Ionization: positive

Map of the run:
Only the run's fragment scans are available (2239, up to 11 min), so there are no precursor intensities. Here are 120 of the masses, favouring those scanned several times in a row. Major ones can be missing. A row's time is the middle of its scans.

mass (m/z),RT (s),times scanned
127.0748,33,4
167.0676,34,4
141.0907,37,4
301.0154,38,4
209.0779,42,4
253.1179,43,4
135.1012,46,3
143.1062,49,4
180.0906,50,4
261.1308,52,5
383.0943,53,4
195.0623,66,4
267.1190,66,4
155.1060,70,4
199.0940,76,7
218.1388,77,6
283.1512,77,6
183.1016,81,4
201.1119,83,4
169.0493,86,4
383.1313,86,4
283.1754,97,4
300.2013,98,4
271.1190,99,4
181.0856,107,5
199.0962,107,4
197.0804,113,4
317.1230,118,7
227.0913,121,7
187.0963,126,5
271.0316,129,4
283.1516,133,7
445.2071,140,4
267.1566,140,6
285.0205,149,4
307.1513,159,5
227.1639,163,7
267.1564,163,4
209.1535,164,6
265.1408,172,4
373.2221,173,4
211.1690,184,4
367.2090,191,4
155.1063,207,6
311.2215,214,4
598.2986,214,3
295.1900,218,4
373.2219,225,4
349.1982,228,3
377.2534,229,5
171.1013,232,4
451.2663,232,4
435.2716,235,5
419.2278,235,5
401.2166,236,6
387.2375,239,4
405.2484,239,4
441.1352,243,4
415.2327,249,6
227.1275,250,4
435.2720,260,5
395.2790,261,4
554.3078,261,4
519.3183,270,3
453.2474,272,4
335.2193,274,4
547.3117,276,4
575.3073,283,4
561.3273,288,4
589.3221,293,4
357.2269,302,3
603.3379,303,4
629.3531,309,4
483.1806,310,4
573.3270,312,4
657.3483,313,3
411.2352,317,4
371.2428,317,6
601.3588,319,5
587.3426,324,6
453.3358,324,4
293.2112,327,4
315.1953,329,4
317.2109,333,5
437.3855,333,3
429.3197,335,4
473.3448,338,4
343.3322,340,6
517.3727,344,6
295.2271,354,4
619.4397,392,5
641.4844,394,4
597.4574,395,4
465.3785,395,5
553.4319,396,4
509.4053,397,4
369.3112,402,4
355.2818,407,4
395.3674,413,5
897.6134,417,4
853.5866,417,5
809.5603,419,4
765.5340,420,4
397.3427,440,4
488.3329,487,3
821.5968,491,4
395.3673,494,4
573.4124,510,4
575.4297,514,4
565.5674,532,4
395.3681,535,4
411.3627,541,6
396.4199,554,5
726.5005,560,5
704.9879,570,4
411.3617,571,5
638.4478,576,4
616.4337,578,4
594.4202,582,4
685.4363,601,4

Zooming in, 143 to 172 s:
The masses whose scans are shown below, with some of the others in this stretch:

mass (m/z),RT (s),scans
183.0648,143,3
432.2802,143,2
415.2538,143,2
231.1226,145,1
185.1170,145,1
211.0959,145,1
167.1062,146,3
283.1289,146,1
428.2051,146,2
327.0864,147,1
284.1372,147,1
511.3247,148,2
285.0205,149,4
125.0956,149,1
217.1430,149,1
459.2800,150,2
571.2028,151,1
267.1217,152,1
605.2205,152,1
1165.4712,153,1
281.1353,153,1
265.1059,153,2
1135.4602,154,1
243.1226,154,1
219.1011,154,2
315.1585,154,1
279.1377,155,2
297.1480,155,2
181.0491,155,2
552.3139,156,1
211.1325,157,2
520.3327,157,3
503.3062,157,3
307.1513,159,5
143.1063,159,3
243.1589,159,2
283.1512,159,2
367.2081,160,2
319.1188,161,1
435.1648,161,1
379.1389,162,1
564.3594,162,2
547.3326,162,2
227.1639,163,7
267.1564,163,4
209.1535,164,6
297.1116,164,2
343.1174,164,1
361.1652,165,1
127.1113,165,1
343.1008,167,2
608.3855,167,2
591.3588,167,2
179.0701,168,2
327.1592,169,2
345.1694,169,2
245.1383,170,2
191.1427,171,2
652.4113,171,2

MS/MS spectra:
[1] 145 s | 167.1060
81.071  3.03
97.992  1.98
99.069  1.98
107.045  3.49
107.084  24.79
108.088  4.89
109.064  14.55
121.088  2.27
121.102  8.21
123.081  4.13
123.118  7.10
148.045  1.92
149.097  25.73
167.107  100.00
Composition C10H15O2+; not identified further. This scan alone may not settle the call.

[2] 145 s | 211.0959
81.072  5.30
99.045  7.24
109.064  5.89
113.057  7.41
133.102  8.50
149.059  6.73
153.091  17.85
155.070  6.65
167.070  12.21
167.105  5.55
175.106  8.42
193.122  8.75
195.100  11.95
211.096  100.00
Tentative composition C11H15O4+. This scan alone may not settle the call.

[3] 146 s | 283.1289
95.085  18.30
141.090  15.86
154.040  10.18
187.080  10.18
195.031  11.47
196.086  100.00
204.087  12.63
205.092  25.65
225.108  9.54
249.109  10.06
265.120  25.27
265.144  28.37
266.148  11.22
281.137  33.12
Tentative composition C13H19N2O5+. The call may need more than this one scan.

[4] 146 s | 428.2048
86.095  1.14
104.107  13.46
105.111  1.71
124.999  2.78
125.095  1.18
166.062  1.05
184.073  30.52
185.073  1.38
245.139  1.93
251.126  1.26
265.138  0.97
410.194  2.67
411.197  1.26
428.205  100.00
Likely the lipid LPC 9:1;O2 (C17H34NO9P, [M+H]+).
Peak assignments: 428.205 = C17H35NO9P+ precursor; 410.194 = C17H33NO8P+ (loss of H2O); 184.073 = C5H15NO4P+; 124.999 = C2H6O4P+; 104.107 = C5H14NO+

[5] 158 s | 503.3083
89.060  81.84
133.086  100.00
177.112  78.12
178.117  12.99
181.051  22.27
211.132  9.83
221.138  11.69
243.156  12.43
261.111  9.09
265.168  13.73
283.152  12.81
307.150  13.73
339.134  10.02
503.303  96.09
By mass alone: 89.060 C4H9O2+. No confident formula. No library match.

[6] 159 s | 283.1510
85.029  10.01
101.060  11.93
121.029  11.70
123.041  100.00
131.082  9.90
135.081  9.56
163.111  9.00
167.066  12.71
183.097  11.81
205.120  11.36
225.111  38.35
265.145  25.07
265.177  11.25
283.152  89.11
No confident formula. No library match.

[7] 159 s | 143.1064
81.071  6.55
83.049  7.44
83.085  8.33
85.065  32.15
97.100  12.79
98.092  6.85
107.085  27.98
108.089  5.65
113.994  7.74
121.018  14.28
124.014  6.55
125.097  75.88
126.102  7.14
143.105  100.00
Composition C8H15O2+; not identified further. This scan alone may not settle the call.

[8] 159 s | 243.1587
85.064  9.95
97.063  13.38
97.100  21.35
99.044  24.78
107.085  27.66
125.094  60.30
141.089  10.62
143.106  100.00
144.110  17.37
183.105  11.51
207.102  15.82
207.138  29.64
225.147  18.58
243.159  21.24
Composition C13H23O4+; not identified further. This scan alone may not settle the call.
Peak assignments: 243.159 = C13H23O4+ precursor; 225.147 = C13H21O3+ (loss of H2O); 143.106 = C8H15O2+; 107.085 = C8H11+; 99.044 = C5H7O2+; 97.100 = C7H13+; 85.064 = C5H9O+

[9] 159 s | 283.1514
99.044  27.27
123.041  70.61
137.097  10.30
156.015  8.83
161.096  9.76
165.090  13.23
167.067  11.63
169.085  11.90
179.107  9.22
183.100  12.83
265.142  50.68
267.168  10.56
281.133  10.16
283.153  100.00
By mass alone: 99.044 C5H7O2+. No confident formula. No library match.

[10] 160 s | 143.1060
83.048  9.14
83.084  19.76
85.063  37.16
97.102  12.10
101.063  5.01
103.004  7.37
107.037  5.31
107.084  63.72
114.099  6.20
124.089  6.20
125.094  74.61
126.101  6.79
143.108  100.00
Mass differences fit H2O to 125.094, 2 H2O to 107.084, C2H4O2 to 83.084. By mass alone: 83.048 C5H7O+. No confident formula. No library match.

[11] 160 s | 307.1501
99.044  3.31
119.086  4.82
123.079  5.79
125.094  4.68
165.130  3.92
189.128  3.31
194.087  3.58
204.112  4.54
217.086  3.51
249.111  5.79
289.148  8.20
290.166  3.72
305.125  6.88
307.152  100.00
By mass alone: 99.044 C5H7O2+. No confident formula. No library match.

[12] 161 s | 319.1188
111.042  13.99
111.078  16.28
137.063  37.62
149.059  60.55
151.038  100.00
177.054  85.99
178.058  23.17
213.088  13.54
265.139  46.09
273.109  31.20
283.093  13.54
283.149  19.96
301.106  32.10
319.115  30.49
Composition C17H19O6+; not identified further. This scan alone may not settle the call.

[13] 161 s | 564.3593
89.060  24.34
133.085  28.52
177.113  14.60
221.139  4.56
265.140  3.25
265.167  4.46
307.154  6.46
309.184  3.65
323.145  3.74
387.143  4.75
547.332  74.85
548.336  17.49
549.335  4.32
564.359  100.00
dodecaethylene glycol, OCCOCCOCCOCCOCCOCCOCCOCCOCCOCCOCCOCCO; C24H50O13, [M+NH4]+. No standard was run.
Chance of each structure for C24H50O13 [M+NH4]+: dodecaethylene glycol, OCCOCCOCCOCCOCCOCCOCCOCCOCCOCCOCCOCCO (94%); not listed (6%)
Peak assignments: 564.359 = C24H54NO13+ precursor; 547.332 = C24H51O13+ (loss of NH3); 309.184 = C21H25O2+; 133.085 = C6H13O3+ (*CCOCCOCCO); 89.060 = C4H9O2+ (*CCOCCO)

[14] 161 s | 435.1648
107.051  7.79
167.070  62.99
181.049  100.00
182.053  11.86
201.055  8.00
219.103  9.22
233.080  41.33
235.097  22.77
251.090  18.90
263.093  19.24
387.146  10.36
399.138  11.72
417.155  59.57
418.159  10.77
Tentatively Ciwujiatone, COc1cc(C(=O)C2COC(c3cc(OC)c(O)c(OC)c3)C2CO)cc(OC)c1O (C22H26O9, [M+H]+).
Chance of each structure for C22H26O9 [M+H]+: Ciwujiatone, COc1cc(C(=O)C2COC(c3cc(OC)c(O)c(OC)c3)C2CO)cc(OC)c1O (59%); not listed (41%)
Peak assignments: 251.090 = C13H15O5+; 235.097 = C13H15O4+; 233.080 = C13H13O4+; 201.055 = C12H9O3+; 181.049 = C9H9O4+; 167.070 = C9H11O3+

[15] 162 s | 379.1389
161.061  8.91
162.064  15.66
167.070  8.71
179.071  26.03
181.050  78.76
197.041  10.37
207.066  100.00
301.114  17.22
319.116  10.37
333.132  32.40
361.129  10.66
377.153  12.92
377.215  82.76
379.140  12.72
Composition C19H23O8+; not identified further. This scan alone may not settle the call.

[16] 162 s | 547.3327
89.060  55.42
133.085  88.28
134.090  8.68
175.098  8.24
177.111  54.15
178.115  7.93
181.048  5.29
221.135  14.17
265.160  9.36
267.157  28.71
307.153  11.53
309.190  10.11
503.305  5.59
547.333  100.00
Comes out with scan 13, and the two masses fit one molecule, C24H50O13, as [M+NH4]+ there and [M+H]+ here. Tentatively dodecaethylene glycol, OCCOCCOCCOCCOCCOCCOCCOCCOCCOCCOCCOCCO (C24H50O13, [M+H]+).
Chance of each structure for C24H50O13 [M+H]+: dodecaethylene glycol, OCCOCCOCCOCCOCCOCCOCCOCCOCCOCCOCCOCCO (69%); not listed (31%)
Peak assignments: 547.333 = C24H51O13+ precursor; 503.305 = C22H47O12+ (loss of C2H4O); 309.190 = C14H29O7+; 181.048 = C9H9O4+; 177.111 = C8H17O4+; 133.085 = C6H13O3+; 89.060 = C4H9O2+

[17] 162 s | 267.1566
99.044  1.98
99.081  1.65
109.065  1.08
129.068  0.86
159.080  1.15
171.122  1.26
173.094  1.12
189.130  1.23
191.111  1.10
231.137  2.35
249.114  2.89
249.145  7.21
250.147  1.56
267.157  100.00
Tentative composition C13H24NaO4+.
Peak assignments: 267.157 = C13H24NaO4+ precursor; 249.145 = C13H22NaO3+ (loss of H2O); 109.065 = C7H9O+; 99.081 = C6H11O+; 99.044 = C5H7O2+

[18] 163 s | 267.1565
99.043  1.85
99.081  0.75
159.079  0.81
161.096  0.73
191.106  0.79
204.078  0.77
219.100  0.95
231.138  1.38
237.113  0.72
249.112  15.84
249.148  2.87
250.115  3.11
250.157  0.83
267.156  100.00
Composition C13H24NaO4+; not identified further.

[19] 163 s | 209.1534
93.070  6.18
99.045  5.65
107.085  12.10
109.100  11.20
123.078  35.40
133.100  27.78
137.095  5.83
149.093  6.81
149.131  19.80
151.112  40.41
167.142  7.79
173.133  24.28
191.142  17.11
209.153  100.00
Composition C13H21O2+; not identified further. This scan alone may not settle the call.
Chance of each structure for C13H20O2 [M+H]+: CC(=O)C=CC12OC1(C)CCCC2(C)C (25%); 2,4,4-Trimethyl-3-(3-oxobutyl)cyclohex-2-enone, CC(=O)CCC1=C(C)C(=O)CCC1(C)C (7%); hydroxy-beta-ionone, CC(=O)C=CC1=C(C)CC(O)CC1(C)C (6%); not listed (62%)
Peak assignments: 209.153 = C13H21O2+ precursor; 191.142 = C13H19O+ (loss of H2O); 167.142 = C11H19O+ (loss of C2H2O); 151.112 = C10H15O+ (loss of C3H6O); 149.131 = C11H17+ (loss of C2H4O2); 137.095 = C9H13O+ (loss of C4H8O); 133.100 = C10H13+ (loss of C3H8O2); 109.100 = C8H13+; 107.085 = C8H11+; 93.070 = C7H9+

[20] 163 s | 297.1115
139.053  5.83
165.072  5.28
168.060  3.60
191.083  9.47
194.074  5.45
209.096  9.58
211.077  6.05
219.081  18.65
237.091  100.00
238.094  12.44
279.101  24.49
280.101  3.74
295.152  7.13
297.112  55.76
Ion C18H17O4+, likely [M+H]+ of C18H16O4; structure open. This scan alone may not settle the call.
Peak assignments: 297.112 = C18H17O4+ precursor; 279.101 = C18H15O3+ (loss of H2O); 237.091 = C16H13O2+ (loss of C2H4O2); 209.096 = C15H13O+ (loss of C3H4O3)

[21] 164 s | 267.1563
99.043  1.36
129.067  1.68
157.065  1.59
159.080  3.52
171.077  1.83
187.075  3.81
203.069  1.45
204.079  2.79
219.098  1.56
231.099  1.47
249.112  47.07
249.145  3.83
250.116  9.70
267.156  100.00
Tentative composition C13H24NaO4+. This scan alone may not settle the call.

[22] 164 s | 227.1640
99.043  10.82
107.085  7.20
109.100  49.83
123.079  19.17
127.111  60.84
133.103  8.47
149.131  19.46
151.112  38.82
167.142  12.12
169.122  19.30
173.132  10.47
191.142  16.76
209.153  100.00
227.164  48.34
Ion C13H23O3+, likely [M+H]+ of C13H22O3; structure open.
Chance of each structure for C13H22O3 [M+H]+: 6,6-dimethyl-2,5,10-undecanetrione, CC(=O)CCCC(C)(C)C(=O)CCC(C)=O (19%); not listed (81%)
Peak assignments: 227.164 = C13H23O3+ precursor; 209.153 = C13H21O2+ (loss of H2O); 191.142 = C13H19O+ (loss of 2 H2O); 173.132 = C13H17+ (loss of 3 H2O); 169.122 = C10H17O2+ (loss of C3H6O); 167.142 = C11H19O+ (loss of C2H4O2); 151.112 = C10H15O+ (loss of C3H8O2); 127.111 = C8H15O+; 123.079 = C8H11O+; 109.100 = C8H13+; 107.085 = C8H11+; 99.043 = C5H7O2+

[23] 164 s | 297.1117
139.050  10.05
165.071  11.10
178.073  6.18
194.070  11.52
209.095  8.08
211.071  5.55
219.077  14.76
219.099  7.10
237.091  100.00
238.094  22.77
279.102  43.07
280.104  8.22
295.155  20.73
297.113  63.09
Ion C18H17O4+, likely [M+H]+ of C18H16O4; structure open.
Peak assignments: 297.113 = C18H17O4+ precursor; 279.102 = C18H15O3+ (loss of H2O); 237.091 = C16H13O2+ (loss of C2H4O2); 209.095 = C15H13O+ (loss of C3H4O3)

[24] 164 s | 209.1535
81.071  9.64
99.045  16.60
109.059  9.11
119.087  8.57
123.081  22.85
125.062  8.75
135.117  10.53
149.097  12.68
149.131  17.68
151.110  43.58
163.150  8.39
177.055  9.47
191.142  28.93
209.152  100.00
Elutes with scan 22, and the two masses fit one molecule, C13H22O3, as [M+H]+ there and [M+H-H2O]+ here. That would make the ion C13H21O2+.

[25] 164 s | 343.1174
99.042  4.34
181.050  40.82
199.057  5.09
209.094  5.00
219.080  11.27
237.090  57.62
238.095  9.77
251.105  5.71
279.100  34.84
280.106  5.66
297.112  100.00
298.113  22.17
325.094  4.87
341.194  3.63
Reads as metal adduct ion.

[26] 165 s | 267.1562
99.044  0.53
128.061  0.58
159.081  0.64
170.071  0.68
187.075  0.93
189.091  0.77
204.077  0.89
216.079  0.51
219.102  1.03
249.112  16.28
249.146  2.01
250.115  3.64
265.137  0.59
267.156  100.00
Tentative composition C13H24NaO4+. This scan alone may not settle the call.

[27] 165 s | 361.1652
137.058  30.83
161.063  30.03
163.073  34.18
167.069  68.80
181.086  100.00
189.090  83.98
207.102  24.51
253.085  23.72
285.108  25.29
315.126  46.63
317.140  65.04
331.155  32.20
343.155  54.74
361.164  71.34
Tentative composition C20H25O6+.

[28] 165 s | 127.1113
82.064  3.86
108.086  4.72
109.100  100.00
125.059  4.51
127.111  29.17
Tentative composition C8H15O+. This scan alone may not settle the call.

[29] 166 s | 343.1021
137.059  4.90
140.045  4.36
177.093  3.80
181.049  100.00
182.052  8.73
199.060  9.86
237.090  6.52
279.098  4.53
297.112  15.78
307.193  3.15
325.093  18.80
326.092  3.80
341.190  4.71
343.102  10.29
Composition C15H19O9+; not identified further. This scan alone may not settle the call.
Peak assignments: 343.102 = C15H19O9+ precursor; 199.060 = C9H11O5+; 181.049 = C9H9O4+; 137.059 = C8H9O2+

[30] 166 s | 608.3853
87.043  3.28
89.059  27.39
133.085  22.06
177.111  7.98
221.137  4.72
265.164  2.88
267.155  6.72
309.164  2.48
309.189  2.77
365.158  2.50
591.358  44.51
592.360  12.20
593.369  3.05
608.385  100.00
[M+NH4]+ of C26H54O14, probably HO-PEG13-OH, OCCOCCOCCOCCOCCOCCOCCOCCOCCOCCOCCOCCOCCO.
Chance of each structure for C26H54O14 [M+NH4]+: HO-PEG13-OH, OCCOCCOCCOCCOCCOCCOCCOCCOCCOCCOCCOCCOCCO (85%); not listed (15%)
Peak assignments: 608.385 = C26H58NO14+ precursor; 591.358 = C26H55O14+ (loss of NH3); 309.164 = C24H21+; 265.164 = C12H25O6+ (*CCOCCOCCOCCOCCOCCO); 221.137 = C10H21O5+ (*CCOCCOCCOCCOCCO); 177.111 = C8H17O4+ (*CCOCCOCCOCCO); 133.085 = C6H13O3+ (*CCOCCOCCO); 89.059 = C4H9O2+ (*CCOCCO)

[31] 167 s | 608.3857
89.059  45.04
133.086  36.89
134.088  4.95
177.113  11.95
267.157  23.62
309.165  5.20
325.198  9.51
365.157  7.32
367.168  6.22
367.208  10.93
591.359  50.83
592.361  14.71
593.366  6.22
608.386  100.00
[M+NH4]+ of C26H54O14, probably HO-PEG13-OH, OCCOCCOCCOCCOCCOCCOCCOCCOCCOCCOCCOCCOCCO. Likely class: Organooxygen compounds.
Chance of each structure for C26H54O14 [M+NH4]+: HO-PEG13-OH, OCCOCCOCCOCCOCCOCCOCCOCCOCCOCCOCCOCCOCCO (84%); not listed (16%)
Peak assignments: 608.386 = C26H58NO14+ precursor; 591.359 = C26H55O14+ (loss of NH3); 133.086 = C6H13O3+ (*CCOCCOCCO); 89.059 = C4H9O2+ (*CCOCCO)

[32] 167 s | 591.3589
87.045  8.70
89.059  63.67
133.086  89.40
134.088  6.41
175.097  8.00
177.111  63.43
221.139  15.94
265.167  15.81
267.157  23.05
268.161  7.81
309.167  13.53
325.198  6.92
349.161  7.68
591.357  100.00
Appears at about the same time as scan 30, and together they fit one molecule, C26H54O14, as [M+NH4]+ there and [M+H]+ here. [M+H]+ of C26H54O14, probably HO-PEG13-OH, OCCOCCOCCOCCOCCOCCOCCOCCOCCOCCOCCOCCOCCO.
Chance of each structure for C26H54O14 [M+H]+: HO-PEG13-OH, OCCOCCOCCOCCOCCOCCOCCOCCOCCOCCOCCOCCOCCO (72%); not listed (28%)
Peak assignments: 591.357 = C26H55O14+ precursor; 221.139 = C10H21O5+ (*CCOCCOCCOCCOCCO); 177.111 = C8H17O4+ (*CCOCCOCCOCCO); 133.086 = C6H13O3+ (*CCOCCOCCO); 89.059 = C4H9O2+ (*CCOCCO); 87.045 = C4H7O2+

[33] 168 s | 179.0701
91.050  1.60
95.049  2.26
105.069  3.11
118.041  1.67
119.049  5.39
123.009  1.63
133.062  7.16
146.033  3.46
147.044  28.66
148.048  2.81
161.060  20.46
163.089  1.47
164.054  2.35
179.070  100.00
Tentatively Coniferyl aldehyde, COc1cc(C=CC=O)ccc1O (C10H10O3, [M+H]+). This scan alone may not settle the call.
Chance of each structure for C10H10O3 [M+H]+: Coniferyl aldehyde, COc1cc(C=CC=O)ccc1O (67%); 3-(3-hydroxy-4-methoxyphenyl)prop-2-enal, COc1ccc(C=CC=O)cc1O (4%); not listed (29%)
Peak assignments: 179.070 = C10H11O3+ precursor; 161.060 = C10H9O2+ (loss of H2O); 147.044 = C9H7O2+ (loss of CH4O); 119.049 = C8H7O+ (loss of C2H4O2); 105.069 = C8H9+ (loss of C2H2O3); 95.049 = C6H7O+ (loss of C4H4O2)

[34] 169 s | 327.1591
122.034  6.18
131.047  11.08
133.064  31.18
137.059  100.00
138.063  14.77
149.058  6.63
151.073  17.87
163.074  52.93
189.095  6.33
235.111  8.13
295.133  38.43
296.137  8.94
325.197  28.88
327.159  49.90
Composition C20H23O4+; not identified further. This scan alone may not settle the call.
Chance of each structure for C20H26O6 [M+H-2H2O]+: Secoisolariciresinol, COc1cc(CC(CO)C(CO)Cc2ccc(O)c(OC)c2)ccc1O (23%); not listed (77%)
Peak assignments: 327.159 = C20H23O4+ precursor; 295.133 = C19H19O3+ (loss of CH4O); 235.111 = C17H15O+ (loss of C3H8O3); 163.074 = C10H11O2+; 137.059 = C8H9O2+; 133.064 = C9H9O+

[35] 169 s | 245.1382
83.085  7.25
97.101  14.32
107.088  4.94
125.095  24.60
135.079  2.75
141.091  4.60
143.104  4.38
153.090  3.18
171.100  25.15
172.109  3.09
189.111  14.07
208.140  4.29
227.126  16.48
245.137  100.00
Ion C12H21O5+, likely [M+H]+ of C12H20O5; structure open. This scan alone may not settle the call.
Peak assignments: 245.137 = C12H21O5+ precursor; 227.126 = C12H19O4+ (loss of H2O); 189.111 = C9H17O4+ (loss of C3H4O); 153.090 = C9H13O2+ (loss of C3H8O3); 141.091 = C8H13O2+; 135.079 = C9H11O+; 97.101 = C7H13+; 83.085 = C6H11+

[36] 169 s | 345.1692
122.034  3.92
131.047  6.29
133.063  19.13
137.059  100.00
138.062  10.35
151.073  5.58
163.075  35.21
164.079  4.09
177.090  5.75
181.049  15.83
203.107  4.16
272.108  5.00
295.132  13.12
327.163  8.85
Tentatively Secoisolariciresinol, COc1cc(CC(CO)C(CO)Cc2ccc(O)c(OC)c2)ccc1O (C20H26O6, [M+H-H2O]+).
Chance of each structure: Secoisolariciresinol, COc1cc(CC(CO)C(CO)Cc2ccc(O)c(OC)c2)ccc1O as [M+H-H2O]+ (59%); 3,4-Divanillyltetrahydrofuran, COc1cc(CC2COCC2Cc2ccc(O)c(OC)c2)ccc1O as [M+H]+ (20%); not listed (21%)
Peak assignments: 295.132 = C19H19O3+; 203.107 = C13H15O2+; 181.049 = C9H9O4+; 177.090 = C11H13O2+; 163.075 = C10H11O2+; 137.059 = C8H9O2+

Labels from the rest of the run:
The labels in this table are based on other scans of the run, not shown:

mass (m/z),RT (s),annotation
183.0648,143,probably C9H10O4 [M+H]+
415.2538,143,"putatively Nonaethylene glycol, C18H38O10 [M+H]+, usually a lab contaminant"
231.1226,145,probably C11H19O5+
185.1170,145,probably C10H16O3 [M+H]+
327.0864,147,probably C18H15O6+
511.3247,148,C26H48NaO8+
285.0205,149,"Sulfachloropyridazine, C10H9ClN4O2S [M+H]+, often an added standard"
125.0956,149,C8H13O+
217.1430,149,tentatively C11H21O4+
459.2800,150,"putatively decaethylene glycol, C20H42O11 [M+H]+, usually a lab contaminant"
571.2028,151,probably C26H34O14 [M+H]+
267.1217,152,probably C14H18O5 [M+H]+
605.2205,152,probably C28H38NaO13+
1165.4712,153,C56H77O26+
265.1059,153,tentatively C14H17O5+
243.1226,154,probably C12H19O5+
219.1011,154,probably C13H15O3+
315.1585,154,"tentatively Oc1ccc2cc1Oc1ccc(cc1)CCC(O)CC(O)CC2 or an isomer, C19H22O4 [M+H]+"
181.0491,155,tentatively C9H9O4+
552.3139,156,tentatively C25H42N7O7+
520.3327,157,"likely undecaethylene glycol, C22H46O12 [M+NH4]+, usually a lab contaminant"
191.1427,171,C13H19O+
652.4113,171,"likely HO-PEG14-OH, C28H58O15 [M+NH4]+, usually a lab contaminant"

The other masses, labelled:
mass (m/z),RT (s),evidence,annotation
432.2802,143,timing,"probably [M+NH4]+ of the molecule that gives 415.2538 (putatively Nonaethylene glycol), usually a lab contaminant"
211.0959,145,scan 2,tentatively C11H15O4+
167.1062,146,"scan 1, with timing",probably [M+H-H2O]+ of the molecule that gives 185.1170 (C10H16O3)
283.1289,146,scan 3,tentatively C13H19N2O5+
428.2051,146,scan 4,"likely LPC 9:1;O2, C17H34NO9P [M+H]+"
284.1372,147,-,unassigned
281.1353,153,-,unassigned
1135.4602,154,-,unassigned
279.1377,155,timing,probably [M+H-2H2O]+ of the molecule that gives 315.1585 (tentatively Oc1ccc2cc1Oc1ccc(cc1)CCC(O)CC(O)CC2 or an isomer)
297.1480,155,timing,probably [M+H-H2O]+ of the molecule that gives 315.1585 (tentatively Oc1ccc2cc1Oc1ccc(cc1)CCC(O)CC(O)CC2 or an isomer)
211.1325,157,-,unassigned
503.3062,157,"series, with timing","probably [M+H]+ of the molecule that gives 520.3327 (likely undecaethylene glycol), usually a lab contaminant"
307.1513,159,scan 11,unassigned
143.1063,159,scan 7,probably C8H15O2+
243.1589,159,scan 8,probably C13H23O4+
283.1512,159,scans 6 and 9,unassigned
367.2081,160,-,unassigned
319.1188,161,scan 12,probably C17H19O6+
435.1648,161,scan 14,"tentatively Ciwujiatone, C22H26O9 [M+H]+"
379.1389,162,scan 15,probably C19H23O8+
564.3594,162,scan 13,"dodecaethylene glycol, C24H50O13 [M+NH4]+, usually a lab contaminant"
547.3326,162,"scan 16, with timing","probably [M+H]+ of the molecule that gives 564.3594 (dodecaethylene glycol), usually a lab contaminant"
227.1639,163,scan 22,probably C13H22O3 [M+H]+
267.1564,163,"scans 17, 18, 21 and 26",tentatively C13H24NaO4+
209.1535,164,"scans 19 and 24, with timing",probably [M+H-H2O]+ of the molecule that gives 227.1639 (C13H22O3)
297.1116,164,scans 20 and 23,probably C18H16O4 [M+H]+
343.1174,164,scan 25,probably a metal adduct ion
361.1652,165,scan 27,tentatively C20H25O6+
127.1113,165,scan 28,tentatively C8H15O+
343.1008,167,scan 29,probably C15H19O9+
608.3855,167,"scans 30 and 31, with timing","probably [M+NH4]+ of the molecule that gives 591.3588 (likely HO-PEG13-OH), usually a lab contaminant"
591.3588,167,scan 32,"likely HO-PEG13-OH, C26H54O14 [M+H]+, usually a lab contaminant"
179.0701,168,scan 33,"tentatively Coniferyl aldehyde, C10H10O3 [M+H]+"
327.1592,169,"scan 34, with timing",probably [M+H-2H2O]+ of the molecule that gives 345.1694 (tentatively Secoisolariciresinol)
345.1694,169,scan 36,"tentatively Secoisolariciresinol, C20H26O6 [M+H-H2O]+"
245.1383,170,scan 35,probably C12H20O5 [M+H]+

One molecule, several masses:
- At 143 s, 2 masses probably come from one molecule, putatively Nonaethylene glycol (C18H38O10), usually a lab contaminant: 415.2538 [M+H]+ and 432.2802 [M+NH4]+.
- At 145 s, 2 masses probably come from one molecule, C10H16O3: 185.1170 [M+H]+ and 167.1062 [M+H-H2O]+.
- At 154 s, 3 masses probably come from one molecule, tentatively Oc1ccc2cc1Oc1ccc(cc1)CCC(O)CC(O)CC2 or an isomer (C19H22O4): 315.1585 [M+H]+, 297.1480 [M+H-H2O]+ and 279.1377 [M+H-2H2O]+.
- At 157 s, 2 masses probably come from one molecule, likely undecaethylene glycol (C22H46O12), usually a lab contaminant: 520.3327 [M+NH4]+ and 503.3062 [M+H]+.
- At 162 s, 2 masses probably come from one molecule, dodecaethylene glycol (C24H50O13), usually a lab contaminant: 564.3594 [M+NH4]+ and 547.3326 [M+H]+.
- At 163 s, 2 masses probably come from one molecule, C13H22O3: 227.1639 [M+H]+ and 209.1535 [M+H-H2O]+.
- At 167 s, 2 masses probably come from one molecule, likely HO-PEG13-OH (C26H54O14), usually a lab contaminant: 591.3588 [M+H]+ and 608.3855 [M+NH4]+.
- At 169 s, 2 masses probably come from one molecule, tentatively Secoisolariciresinol (C20H26O6): 345.1694 [M+H-H2O]+ and 327.1592 [M+H-2H2O]+.